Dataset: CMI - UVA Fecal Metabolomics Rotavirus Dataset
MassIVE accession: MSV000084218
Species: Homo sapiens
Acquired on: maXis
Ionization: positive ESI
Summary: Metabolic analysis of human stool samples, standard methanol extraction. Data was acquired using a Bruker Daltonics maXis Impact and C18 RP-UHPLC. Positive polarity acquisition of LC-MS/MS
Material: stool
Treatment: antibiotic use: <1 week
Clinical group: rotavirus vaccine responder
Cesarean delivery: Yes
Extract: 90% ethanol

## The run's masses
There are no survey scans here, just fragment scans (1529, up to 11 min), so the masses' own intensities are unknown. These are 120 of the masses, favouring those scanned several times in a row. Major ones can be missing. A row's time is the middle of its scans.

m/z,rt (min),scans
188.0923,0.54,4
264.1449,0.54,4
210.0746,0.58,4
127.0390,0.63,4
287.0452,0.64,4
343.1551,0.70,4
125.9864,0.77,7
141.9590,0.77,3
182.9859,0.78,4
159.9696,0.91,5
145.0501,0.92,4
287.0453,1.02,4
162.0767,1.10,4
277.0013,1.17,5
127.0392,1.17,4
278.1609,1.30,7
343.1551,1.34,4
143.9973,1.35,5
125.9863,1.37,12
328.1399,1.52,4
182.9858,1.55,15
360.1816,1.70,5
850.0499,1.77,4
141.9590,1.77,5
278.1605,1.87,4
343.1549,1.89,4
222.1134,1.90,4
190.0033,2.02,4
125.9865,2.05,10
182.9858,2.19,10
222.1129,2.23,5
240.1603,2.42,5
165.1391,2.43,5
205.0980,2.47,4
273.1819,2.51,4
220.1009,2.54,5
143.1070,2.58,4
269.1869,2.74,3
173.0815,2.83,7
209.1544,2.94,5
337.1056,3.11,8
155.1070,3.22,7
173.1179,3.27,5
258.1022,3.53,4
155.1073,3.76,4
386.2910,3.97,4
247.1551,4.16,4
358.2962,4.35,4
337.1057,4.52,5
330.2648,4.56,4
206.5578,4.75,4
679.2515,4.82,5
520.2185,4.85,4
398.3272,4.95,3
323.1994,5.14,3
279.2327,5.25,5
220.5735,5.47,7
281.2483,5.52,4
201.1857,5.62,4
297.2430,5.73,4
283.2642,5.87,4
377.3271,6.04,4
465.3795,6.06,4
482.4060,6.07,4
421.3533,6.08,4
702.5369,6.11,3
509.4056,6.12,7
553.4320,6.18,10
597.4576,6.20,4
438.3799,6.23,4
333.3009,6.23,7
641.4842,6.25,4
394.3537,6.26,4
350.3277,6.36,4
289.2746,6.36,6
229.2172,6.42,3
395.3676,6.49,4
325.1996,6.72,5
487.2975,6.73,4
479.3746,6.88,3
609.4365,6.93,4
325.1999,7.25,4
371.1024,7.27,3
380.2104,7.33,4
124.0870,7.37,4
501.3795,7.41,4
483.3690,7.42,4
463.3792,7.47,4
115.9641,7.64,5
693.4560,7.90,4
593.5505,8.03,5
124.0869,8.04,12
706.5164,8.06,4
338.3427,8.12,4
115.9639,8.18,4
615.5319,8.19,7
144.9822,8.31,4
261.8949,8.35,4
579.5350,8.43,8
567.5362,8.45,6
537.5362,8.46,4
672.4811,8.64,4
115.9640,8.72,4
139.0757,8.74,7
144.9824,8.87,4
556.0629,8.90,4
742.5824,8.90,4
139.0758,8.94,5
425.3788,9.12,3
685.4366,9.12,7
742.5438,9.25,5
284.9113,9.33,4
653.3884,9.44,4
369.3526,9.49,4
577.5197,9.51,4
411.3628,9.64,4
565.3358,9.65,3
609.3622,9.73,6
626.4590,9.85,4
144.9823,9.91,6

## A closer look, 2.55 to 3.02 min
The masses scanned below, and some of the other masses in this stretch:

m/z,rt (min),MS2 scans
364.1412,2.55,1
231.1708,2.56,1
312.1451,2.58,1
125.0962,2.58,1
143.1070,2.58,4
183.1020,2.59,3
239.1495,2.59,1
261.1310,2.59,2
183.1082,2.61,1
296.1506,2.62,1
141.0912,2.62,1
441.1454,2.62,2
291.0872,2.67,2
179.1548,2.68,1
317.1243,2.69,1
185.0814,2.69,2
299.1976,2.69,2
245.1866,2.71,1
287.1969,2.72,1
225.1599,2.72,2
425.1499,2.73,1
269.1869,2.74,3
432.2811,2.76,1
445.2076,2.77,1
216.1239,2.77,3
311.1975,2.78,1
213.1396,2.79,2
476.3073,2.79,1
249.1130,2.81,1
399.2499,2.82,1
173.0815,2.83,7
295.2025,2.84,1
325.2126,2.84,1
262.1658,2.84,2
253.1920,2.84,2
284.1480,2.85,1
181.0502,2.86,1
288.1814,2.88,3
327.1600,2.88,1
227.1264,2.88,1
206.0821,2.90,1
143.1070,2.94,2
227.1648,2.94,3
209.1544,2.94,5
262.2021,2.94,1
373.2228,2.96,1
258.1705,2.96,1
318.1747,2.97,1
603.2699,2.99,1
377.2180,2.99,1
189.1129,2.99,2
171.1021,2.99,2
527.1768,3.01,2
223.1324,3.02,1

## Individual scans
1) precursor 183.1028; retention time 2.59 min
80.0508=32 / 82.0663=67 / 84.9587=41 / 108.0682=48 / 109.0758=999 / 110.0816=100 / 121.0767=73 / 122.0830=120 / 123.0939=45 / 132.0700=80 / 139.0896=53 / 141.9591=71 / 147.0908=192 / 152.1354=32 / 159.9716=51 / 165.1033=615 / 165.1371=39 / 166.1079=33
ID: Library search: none. No formula scored well. Small ions: 121.0767 C7H9N2+.

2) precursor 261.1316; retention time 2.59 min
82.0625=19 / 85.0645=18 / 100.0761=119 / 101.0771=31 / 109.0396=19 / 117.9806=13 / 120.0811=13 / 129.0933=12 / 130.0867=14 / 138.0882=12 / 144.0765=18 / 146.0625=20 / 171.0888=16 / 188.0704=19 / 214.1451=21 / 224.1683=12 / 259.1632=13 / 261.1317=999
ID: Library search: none. No formula scored well. Small ions: 144.0765 C5H10N3O2+, 130.0867 C6H12NO2+, 120.0811 C8H10N+, 109.0396 C5H5N2O+, 100.0761 C5H10NO+.

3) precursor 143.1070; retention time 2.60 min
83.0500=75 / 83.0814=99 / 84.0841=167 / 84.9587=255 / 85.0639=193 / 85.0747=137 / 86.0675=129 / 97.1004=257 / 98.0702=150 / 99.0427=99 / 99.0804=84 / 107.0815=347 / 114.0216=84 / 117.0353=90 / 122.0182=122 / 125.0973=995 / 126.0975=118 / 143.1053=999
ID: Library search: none. No formula scored well. Neutral losses: H2O to 125.0973, CH2O2 to 97.1004. Small ions: 99.0804 C6H11O+.

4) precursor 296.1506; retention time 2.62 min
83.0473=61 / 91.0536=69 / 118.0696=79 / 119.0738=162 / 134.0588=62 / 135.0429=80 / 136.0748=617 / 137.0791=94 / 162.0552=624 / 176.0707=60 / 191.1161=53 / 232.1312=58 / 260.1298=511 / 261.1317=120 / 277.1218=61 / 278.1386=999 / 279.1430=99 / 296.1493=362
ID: Best ion formula, uncertain: C15H22NO5+. The call may need more than this one scan.
Annotated peaks: 91.0536 C7H7+; 119.0738 C8H9N+•; 162.0552 C9H8NO2+; 176.0707 C10H10NO2+; 278.1386 C15H20NO4+; 296.1493 C15H22NO5+ precursor

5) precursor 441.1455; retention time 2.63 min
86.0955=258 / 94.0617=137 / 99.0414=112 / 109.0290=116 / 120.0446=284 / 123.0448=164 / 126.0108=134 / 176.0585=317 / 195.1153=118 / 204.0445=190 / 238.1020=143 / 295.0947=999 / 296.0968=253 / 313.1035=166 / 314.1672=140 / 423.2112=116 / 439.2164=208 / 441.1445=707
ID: Likely Cc1cc(C)nc(NS(=O)(=O)c2ccc(NC3OC(CO)C(O)C(O)C3O)cc2)n1 (C18H24N4O7S, [M+H]+). This scan alone may not settle the call.
Structure candidates for C18H24N4O7S [M+H]+, most likely first: 70% Cc1cc(C)nc(NS(=O)(=O)c2ccc(NC3OC(CO)C(O)C(O)C3O)cc2)n1; 30% none of these
Annotated peaks: 109.0290 C6H5O2+; 120.0446 C7H6NO+; 123.0448 C7H7O2+; 176.0585 C9H8N2O2+•; 238.1020 C11H16N3OS+; 295.0947 C16H13N3O3+•; 313.1035 C13H17N2O7+; 441.1445 C18H25N4O7S+ precursor

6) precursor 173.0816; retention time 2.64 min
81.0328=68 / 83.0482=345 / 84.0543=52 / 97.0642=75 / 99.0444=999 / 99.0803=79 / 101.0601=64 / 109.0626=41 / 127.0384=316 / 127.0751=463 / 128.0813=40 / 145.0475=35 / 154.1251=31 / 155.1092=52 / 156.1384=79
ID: Best ion formula, uncertain: C8H13O4+. This scan alone may not settle the call.
Annotated peaks: 81.0328 C5H5O+; 97.0642 C6H9O+; 99.0444 C5H7O2+; 99.0803 C6H11O+; 101.0601 C5H9O2+; 127.0384 C6H7O3+; 127.0751 C7H11O2+

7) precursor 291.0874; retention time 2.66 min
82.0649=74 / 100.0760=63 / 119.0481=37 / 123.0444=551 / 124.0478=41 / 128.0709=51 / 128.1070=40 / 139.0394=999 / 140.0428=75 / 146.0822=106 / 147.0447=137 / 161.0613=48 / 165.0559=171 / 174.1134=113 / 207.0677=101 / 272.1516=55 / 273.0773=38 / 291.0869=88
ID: [M+H]+ of C15H14O6; best candidate, uncertain: epicatechin, Oc1cc(O)c2c(c1)OC(c1ccc(O)c(O)c1)C(O)C2. This scan alone may not settle the call.
Structure candidates for C15H14O6 [M+H]+, most likely first: 52% epicatechin, Oc1cc(O)c2c(c1)OC(c1ccc(O)c(O)c1)C(O)C2; 5% Robinetinidol, Oc1ccc2c(c1)OC(c1cc(O)c(O)c(O)c1)C(O)C2; 3% 2-(3,4-dihydroxyphenyl)-3,4-dihydro-2H-chromene-3,6,7-triol, Oc1ccc(C2Oc3cc(O)c(O)cc3CC2O)cc1O; 40% none of these
Annotated peaks: 123.0444 C7H7O2+; 139.0394 C7H7O3+; 147.0447 C9H7O2+; 291.0869 C15H15O6+ precursor

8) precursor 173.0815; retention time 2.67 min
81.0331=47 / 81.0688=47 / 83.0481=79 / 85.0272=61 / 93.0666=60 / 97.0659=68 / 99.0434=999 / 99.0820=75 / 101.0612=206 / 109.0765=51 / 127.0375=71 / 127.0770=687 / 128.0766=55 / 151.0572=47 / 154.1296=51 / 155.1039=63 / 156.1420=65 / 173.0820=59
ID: Best ion formula, uncertain: C8H13O4+. This scan alone may not settle the call.
Annotated peaks: 81.0331 C5H5O+; 97.0659 C6H9O+; 99.0434 C5H7O2+; 173.0820 C8H13O4+ precursor

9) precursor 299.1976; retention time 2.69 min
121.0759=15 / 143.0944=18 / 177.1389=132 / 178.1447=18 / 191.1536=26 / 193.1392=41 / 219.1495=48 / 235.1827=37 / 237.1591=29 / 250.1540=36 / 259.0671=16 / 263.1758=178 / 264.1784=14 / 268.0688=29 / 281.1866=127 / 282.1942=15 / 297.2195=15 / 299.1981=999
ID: Best ion formula, uncertain: C15H27N2O4+.
Annotated peaks: 121.0759 C7H9N2+; 177.1389 C11H17N2+; 191.1536 C12H19N2+; 219.1495 C13H19N2O+; 237.1591 C13H21N2O2+; 263.1758 C15H23N2O2+; 281.1866 C15H25N2O3+; 299.1981 C15H27N2O4+ precursor

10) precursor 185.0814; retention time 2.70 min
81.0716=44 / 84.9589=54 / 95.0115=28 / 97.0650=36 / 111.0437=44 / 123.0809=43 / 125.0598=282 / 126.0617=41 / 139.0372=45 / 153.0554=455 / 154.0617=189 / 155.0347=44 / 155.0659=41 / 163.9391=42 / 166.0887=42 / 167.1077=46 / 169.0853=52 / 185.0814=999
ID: C9H13O4+; most likely C9H12O4 as [M+H]+. No structure assigned.
Structure candidates for C9H12O4 [M+H]+, most likely first: 34% 3,4,5-Trimethoxyphenol, COc1cc(O)cc(OC)c1OC; 11% 2,4,5-trimethoxyphenol, COc1cc(OC)c(OC)cc1O; 9% COC(=O)C1=C(O)C(C)C=C(O)C1; 5% 2,3,5-trimethoxyphenol, COc1cc(O)c(OC)c(OC)c1; 41% none of these
Annotated peaks: 97.0650 C6H9O+; 111.0437 C6H7O2+; 123.0809 C8H11O+; 125.0598 C7H9O2+; 153.0554 C8H9O3+; 154.0617 C8H10O3+•; 155.0347 C7H7O4+; 185.0814 C9H13O4+ precursor

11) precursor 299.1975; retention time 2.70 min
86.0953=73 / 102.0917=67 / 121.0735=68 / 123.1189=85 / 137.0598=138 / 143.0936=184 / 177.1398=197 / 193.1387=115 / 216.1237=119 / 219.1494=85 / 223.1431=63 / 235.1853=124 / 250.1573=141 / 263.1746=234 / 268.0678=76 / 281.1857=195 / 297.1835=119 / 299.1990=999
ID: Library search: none. No formula scored well. Neutral losses: H2O to 281.1857. Small ions: 102.0917 C5H12NO+.

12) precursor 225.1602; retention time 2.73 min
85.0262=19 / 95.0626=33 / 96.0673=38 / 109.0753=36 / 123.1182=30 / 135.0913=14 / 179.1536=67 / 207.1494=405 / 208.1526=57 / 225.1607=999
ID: C12H21N2O2+; most likely C12H20N2O2 as [M+H]+. No structure assigned. This scan alone may not settle the call.
Structure candidates for C12H20N2O2 [M+H]+, most likely first: 45% 8-(1-methylimidazol-2-yl)octanoic acid, Cn1ccnc1CCCCCCCC(=O)O; 55% none of these
Annotated peaks: 109.0753 C6H9N2+; 179.1536 C11H19N2+; 207.1494 C12H19N2O+; 225.1607 C12H21N2O2+ precursor

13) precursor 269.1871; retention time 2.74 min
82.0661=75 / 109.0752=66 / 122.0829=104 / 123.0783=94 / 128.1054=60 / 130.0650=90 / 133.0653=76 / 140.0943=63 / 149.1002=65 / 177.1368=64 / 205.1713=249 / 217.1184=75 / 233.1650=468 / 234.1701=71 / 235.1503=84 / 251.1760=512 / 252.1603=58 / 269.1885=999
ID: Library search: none. No formula scored well. Neutral losses: NH3 to 252.1603, H2O to 251.1760, 2 H2O to 233.1650, CH2O2 + H2O to 205.1713.

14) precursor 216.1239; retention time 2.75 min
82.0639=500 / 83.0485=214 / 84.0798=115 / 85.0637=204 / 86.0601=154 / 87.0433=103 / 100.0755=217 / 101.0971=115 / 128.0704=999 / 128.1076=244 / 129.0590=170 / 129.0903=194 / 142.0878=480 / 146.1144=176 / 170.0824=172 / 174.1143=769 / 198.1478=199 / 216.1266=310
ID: Composition C10H18NO4+; not identified further. This scan alone may not settle the call.

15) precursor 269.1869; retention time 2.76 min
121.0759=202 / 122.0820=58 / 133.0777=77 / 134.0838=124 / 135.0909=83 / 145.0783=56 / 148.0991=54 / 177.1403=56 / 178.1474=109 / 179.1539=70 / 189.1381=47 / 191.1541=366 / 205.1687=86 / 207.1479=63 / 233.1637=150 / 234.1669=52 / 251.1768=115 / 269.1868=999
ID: Best ion formula, uncertain: C14H25N2O3+. This scan alone may not settle the call.
Annotated peaks: 121.0759 C7H9N2+; 134.0838 C8H10N2+•; 135.0909 C8H11N2+; 148.0991 C9H12N2+•; 178.1474 C11H18N2+•; 179.1539 C11H19N2+; 189.1381 C12H17N2+; 191.1541 C12H19N2+; 251.1768 C14H23N2O2+; 269.1868 C14H25N2O3+ precursor

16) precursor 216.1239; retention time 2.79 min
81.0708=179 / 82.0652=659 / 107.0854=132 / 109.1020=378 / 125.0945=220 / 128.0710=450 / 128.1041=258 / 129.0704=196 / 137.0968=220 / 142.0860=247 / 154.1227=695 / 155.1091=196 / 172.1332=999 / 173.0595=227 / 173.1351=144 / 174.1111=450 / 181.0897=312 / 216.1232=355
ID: C10H18NO4+; most likely C10H17NO4 as [M+H]+. No structure assigned.
Annotated peaks: 81.0708 C6H9+; 82.0652 C5H8N+; 107.0854 C8H11+; 109.1020 C8H13+; 128.0710 C6H10NO2+; 137.0968 C9H13O+; 142.0860 C7H12NO2+; 154.1227 C9H16NO+; 172.1332 C9H18NO2+; 216.1232 C10H18NO4+ precursor

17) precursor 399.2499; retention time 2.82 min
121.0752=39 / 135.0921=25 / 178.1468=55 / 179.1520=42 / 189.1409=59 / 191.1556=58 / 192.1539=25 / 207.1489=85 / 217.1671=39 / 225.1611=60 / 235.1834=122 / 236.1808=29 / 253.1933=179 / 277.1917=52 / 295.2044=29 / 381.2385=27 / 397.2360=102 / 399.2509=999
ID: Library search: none. No formula scored well. Neutral losses: H2O to 381.2385. Small ions: 135.0921 C8H11N2+.

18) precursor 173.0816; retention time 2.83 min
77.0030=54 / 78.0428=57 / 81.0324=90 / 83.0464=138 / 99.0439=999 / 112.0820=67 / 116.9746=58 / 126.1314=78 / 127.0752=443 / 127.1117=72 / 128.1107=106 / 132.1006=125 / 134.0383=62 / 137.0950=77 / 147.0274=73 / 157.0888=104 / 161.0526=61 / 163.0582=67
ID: C8H13O4+; most likely C8H12O4 as [M+H]+. No structure assigned.
Annotated peaks: 99.0439 C5H7O2+; 127.0752 C7H11O2+

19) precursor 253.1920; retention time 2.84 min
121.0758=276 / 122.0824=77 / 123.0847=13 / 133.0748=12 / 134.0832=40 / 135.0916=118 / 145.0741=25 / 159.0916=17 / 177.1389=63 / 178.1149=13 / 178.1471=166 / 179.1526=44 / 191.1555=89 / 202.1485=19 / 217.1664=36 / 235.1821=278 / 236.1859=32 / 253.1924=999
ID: C14H25N2O2+; most likely C14H24N2O2 as [M+H]+. No structure assigned. This scan alone may not settle the call.
Annotated peaks: 121.0758 C7H9N2+; 134.0832 C8H10N2+•; 135.0916 C8H11N2+; 177.1389 C11H17N2+; 178.1471 C11H18N2+•; 191.1555 C12H19N2+; 253.1924 C14H25N2O2+ precursor

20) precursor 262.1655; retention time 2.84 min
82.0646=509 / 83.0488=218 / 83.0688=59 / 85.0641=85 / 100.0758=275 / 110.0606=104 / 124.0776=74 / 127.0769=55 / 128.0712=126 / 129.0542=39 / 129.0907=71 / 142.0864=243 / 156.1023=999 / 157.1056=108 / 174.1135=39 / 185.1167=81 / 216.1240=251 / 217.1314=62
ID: C12H24NO5+; most likely C12H23NO5 as [M+H]+. No structure assigned.
Annotated peaks: 82.0646 C5H8N+; 83.0488 C5H7O+; 85.0641 C5H9O+; 100.0758 C5H10NO+; 110.0606 C6H8NO+; 128.0712 C6H10NO2+; 129.0907 C7H13O2+; 142.0864 C7H12NO2+; 156.1023 C8H14NO2+; 185.1167 C10H17O3+; 216.1240 C10H18NO4+

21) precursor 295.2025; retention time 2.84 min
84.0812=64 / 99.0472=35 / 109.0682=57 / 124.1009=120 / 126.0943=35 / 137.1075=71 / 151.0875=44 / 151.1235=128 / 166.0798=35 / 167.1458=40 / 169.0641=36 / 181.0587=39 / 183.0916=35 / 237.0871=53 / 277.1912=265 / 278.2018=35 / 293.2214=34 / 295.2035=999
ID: Best ion formula, uncertain: C16H27N2O3+.

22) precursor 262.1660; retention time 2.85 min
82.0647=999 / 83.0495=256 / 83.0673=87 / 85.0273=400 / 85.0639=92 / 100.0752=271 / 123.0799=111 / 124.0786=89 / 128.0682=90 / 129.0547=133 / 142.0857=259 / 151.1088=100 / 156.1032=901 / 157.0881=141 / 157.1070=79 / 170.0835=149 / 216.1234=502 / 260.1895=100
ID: Best ion formula, uncertain: C12H24NO5+. This scan alone may not settle the call.
Annotated peaks: 82.0647 C5H8N+; 83.0495 C5H7O+; 85.0639 C5H9O+; 100.0752 C5H10NO+; 123.0799 C8H11O+; 129.0547 C6H9O3+; 142.0857 C7H12NO2+; 157.0881 C11H11N+•; 216.1234 C10H18NO4+

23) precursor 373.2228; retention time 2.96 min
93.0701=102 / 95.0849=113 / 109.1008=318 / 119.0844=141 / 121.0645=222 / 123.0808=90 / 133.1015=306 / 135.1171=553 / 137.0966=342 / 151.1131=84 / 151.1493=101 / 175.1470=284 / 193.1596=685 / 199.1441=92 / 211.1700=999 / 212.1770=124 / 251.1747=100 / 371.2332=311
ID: C19H32O7, [M+H]+: CC1=C(CCC(C)OC2OC(CO)C(O)C(O)C2O)C(C)(C)CC(=O)C1 or an isomer (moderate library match). Alternative with the same formula: 3,5,5-Trimethyl-4-[3-(beta-D-glucopyranosyloxy)butyl]-2-cyclohexene-1-one (CC1=CC(=O)CC(C)(C)C1CCC(C)OC1OC(CO)C(O)C(O)C1O).
Annotated peaks: 93.0701 C7H9+; 95.0849 C7H11+; 109.1008 C8H13+; 123.0808 C8H11O+; 133.1015 C10H13+; 135.1171 C10H15+; 137.0966 C9H13O+; 151.1493 C11H19+; 193.1596 C13H21O+; 211.1700 C13H23O2+

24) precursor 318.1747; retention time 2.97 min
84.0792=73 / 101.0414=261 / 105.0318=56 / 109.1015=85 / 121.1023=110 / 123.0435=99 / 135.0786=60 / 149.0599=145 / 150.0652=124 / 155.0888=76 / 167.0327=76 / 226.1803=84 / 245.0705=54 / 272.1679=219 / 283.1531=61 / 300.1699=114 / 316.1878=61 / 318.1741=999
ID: Best ion formula, uncertain: C15H28NO4S+.

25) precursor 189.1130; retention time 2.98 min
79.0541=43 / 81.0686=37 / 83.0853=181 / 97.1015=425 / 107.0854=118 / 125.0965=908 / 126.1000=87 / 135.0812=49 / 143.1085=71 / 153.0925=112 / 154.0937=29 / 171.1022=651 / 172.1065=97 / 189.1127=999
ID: Neutral formula C9H16O4 ([M+H]+); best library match Azelaic acid, SMILES O=C(O)CCCCCCCC(=O)O. Shorthand FA 9:1;O2. Regioisomers cannot be ruled out by MS2.
Annotated peaks: 83.0853 C6H11+; 97.1015 C7H13+; 107.0854 C8H11+; 125.0965 C8H13O+; 135.0812 C9H11O+; 171.1022 C9H15O3+; 189.1127 C9H17O4+ precursor

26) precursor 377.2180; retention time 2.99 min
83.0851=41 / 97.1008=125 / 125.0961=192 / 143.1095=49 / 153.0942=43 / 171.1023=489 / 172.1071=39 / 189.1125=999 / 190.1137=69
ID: Comes out with scan 25, and the two masses fit one molecule, C9H16O4, as [M+H]+ there and [2M+H]+ here. The ion is then C18H33O8+.
Annotated peaks: 83.0851 C6H11+; 97.1008 C7H13+; 125.0961 C8H13O+; 171.1023 C9H15O3+; 189.1125 C9H17O4+

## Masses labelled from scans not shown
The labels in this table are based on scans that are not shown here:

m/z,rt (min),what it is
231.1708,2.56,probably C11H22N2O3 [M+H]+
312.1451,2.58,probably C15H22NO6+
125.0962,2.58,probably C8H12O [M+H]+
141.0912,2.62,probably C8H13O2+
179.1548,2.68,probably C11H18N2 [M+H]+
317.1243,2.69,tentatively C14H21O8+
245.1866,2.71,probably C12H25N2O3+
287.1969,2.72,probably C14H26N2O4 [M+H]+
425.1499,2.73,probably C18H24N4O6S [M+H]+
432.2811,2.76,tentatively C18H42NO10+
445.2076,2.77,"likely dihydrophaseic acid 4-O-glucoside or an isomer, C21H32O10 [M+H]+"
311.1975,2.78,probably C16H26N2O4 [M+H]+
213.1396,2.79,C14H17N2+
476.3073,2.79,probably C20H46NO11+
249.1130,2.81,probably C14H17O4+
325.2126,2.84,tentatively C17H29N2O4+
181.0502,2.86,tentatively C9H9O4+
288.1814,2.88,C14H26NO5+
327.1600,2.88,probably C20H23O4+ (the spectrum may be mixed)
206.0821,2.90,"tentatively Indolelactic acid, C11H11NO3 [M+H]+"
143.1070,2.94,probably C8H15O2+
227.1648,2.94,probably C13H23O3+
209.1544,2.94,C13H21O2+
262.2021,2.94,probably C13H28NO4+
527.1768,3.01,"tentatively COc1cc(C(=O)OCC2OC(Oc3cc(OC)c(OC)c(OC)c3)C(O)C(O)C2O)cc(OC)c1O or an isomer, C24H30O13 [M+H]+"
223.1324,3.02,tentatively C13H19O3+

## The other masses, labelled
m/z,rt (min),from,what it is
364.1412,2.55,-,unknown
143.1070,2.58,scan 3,unknown
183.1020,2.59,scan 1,unknown
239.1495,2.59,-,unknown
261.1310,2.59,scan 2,unknown
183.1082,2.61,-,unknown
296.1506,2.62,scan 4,tentatively C15H22NO5+
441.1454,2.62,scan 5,"likely Cc1cc(C)nc(NS(=O)(=O)c2ccc(NC3OC(CO)C(O)C(O)C3O)cc2)n1, C18H24N4O7S [M+H]+"
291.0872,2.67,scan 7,"tentatively epicatechin, C15H14O6 [M+H]+"
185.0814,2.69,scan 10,probably C9H12O4 [M+H]+
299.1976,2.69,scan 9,tentatively C15H27N2O4+
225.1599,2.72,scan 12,probably C12H20N2O2 [M+H]+
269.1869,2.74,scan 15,tentatively C14H25N2O3+
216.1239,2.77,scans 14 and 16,probably C10H17NO4 [M+H]+
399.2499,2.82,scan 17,unknown
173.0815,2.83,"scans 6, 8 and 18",probably C8H12O4 [M+H]+
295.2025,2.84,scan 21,tentatively C16H27N2O3+
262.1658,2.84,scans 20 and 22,probably C12H23NO5 [M+H]+
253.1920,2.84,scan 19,probably C14H24N2O2 [M+H]+
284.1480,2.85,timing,probably [M+Na]+ of the molecule that gives 262.1658 (C12H23NO5)
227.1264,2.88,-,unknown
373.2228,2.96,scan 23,"tentatively CC1=C(CCC(C)OC2OC(CO)C(O)C(O)C2O)C(C)(C)CC(=O)C1 or an isomer, C19H32O7 [M+H]+"
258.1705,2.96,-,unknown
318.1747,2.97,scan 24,tentatively C15H28NO4S+
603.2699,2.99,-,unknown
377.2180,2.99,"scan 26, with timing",probably [2M+H]+ of the molecule that gives 189.1129 (putatively Azelaic acid)
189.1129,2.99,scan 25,"putatively Azelaic acid, C9H16O4 [M+H]+"
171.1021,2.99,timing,probably [M+H-H2O]+ of the molecule that gives 189.1129 (putatively Azelaic acid)

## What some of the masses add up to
- At 2.84 min, 2 masses probably come from one molecule, C12H23NO5: 262.1658 [M+H]+ and 284.1480 [M+Na]+.
- At 2.99 min, 3 masses probably come from one molecule, putatively Azelaic acid (C9H16O4): 189.1129 [M+H]+, 171.1021 [M+H-H2O]+ and 377.2180 [2M+H]+.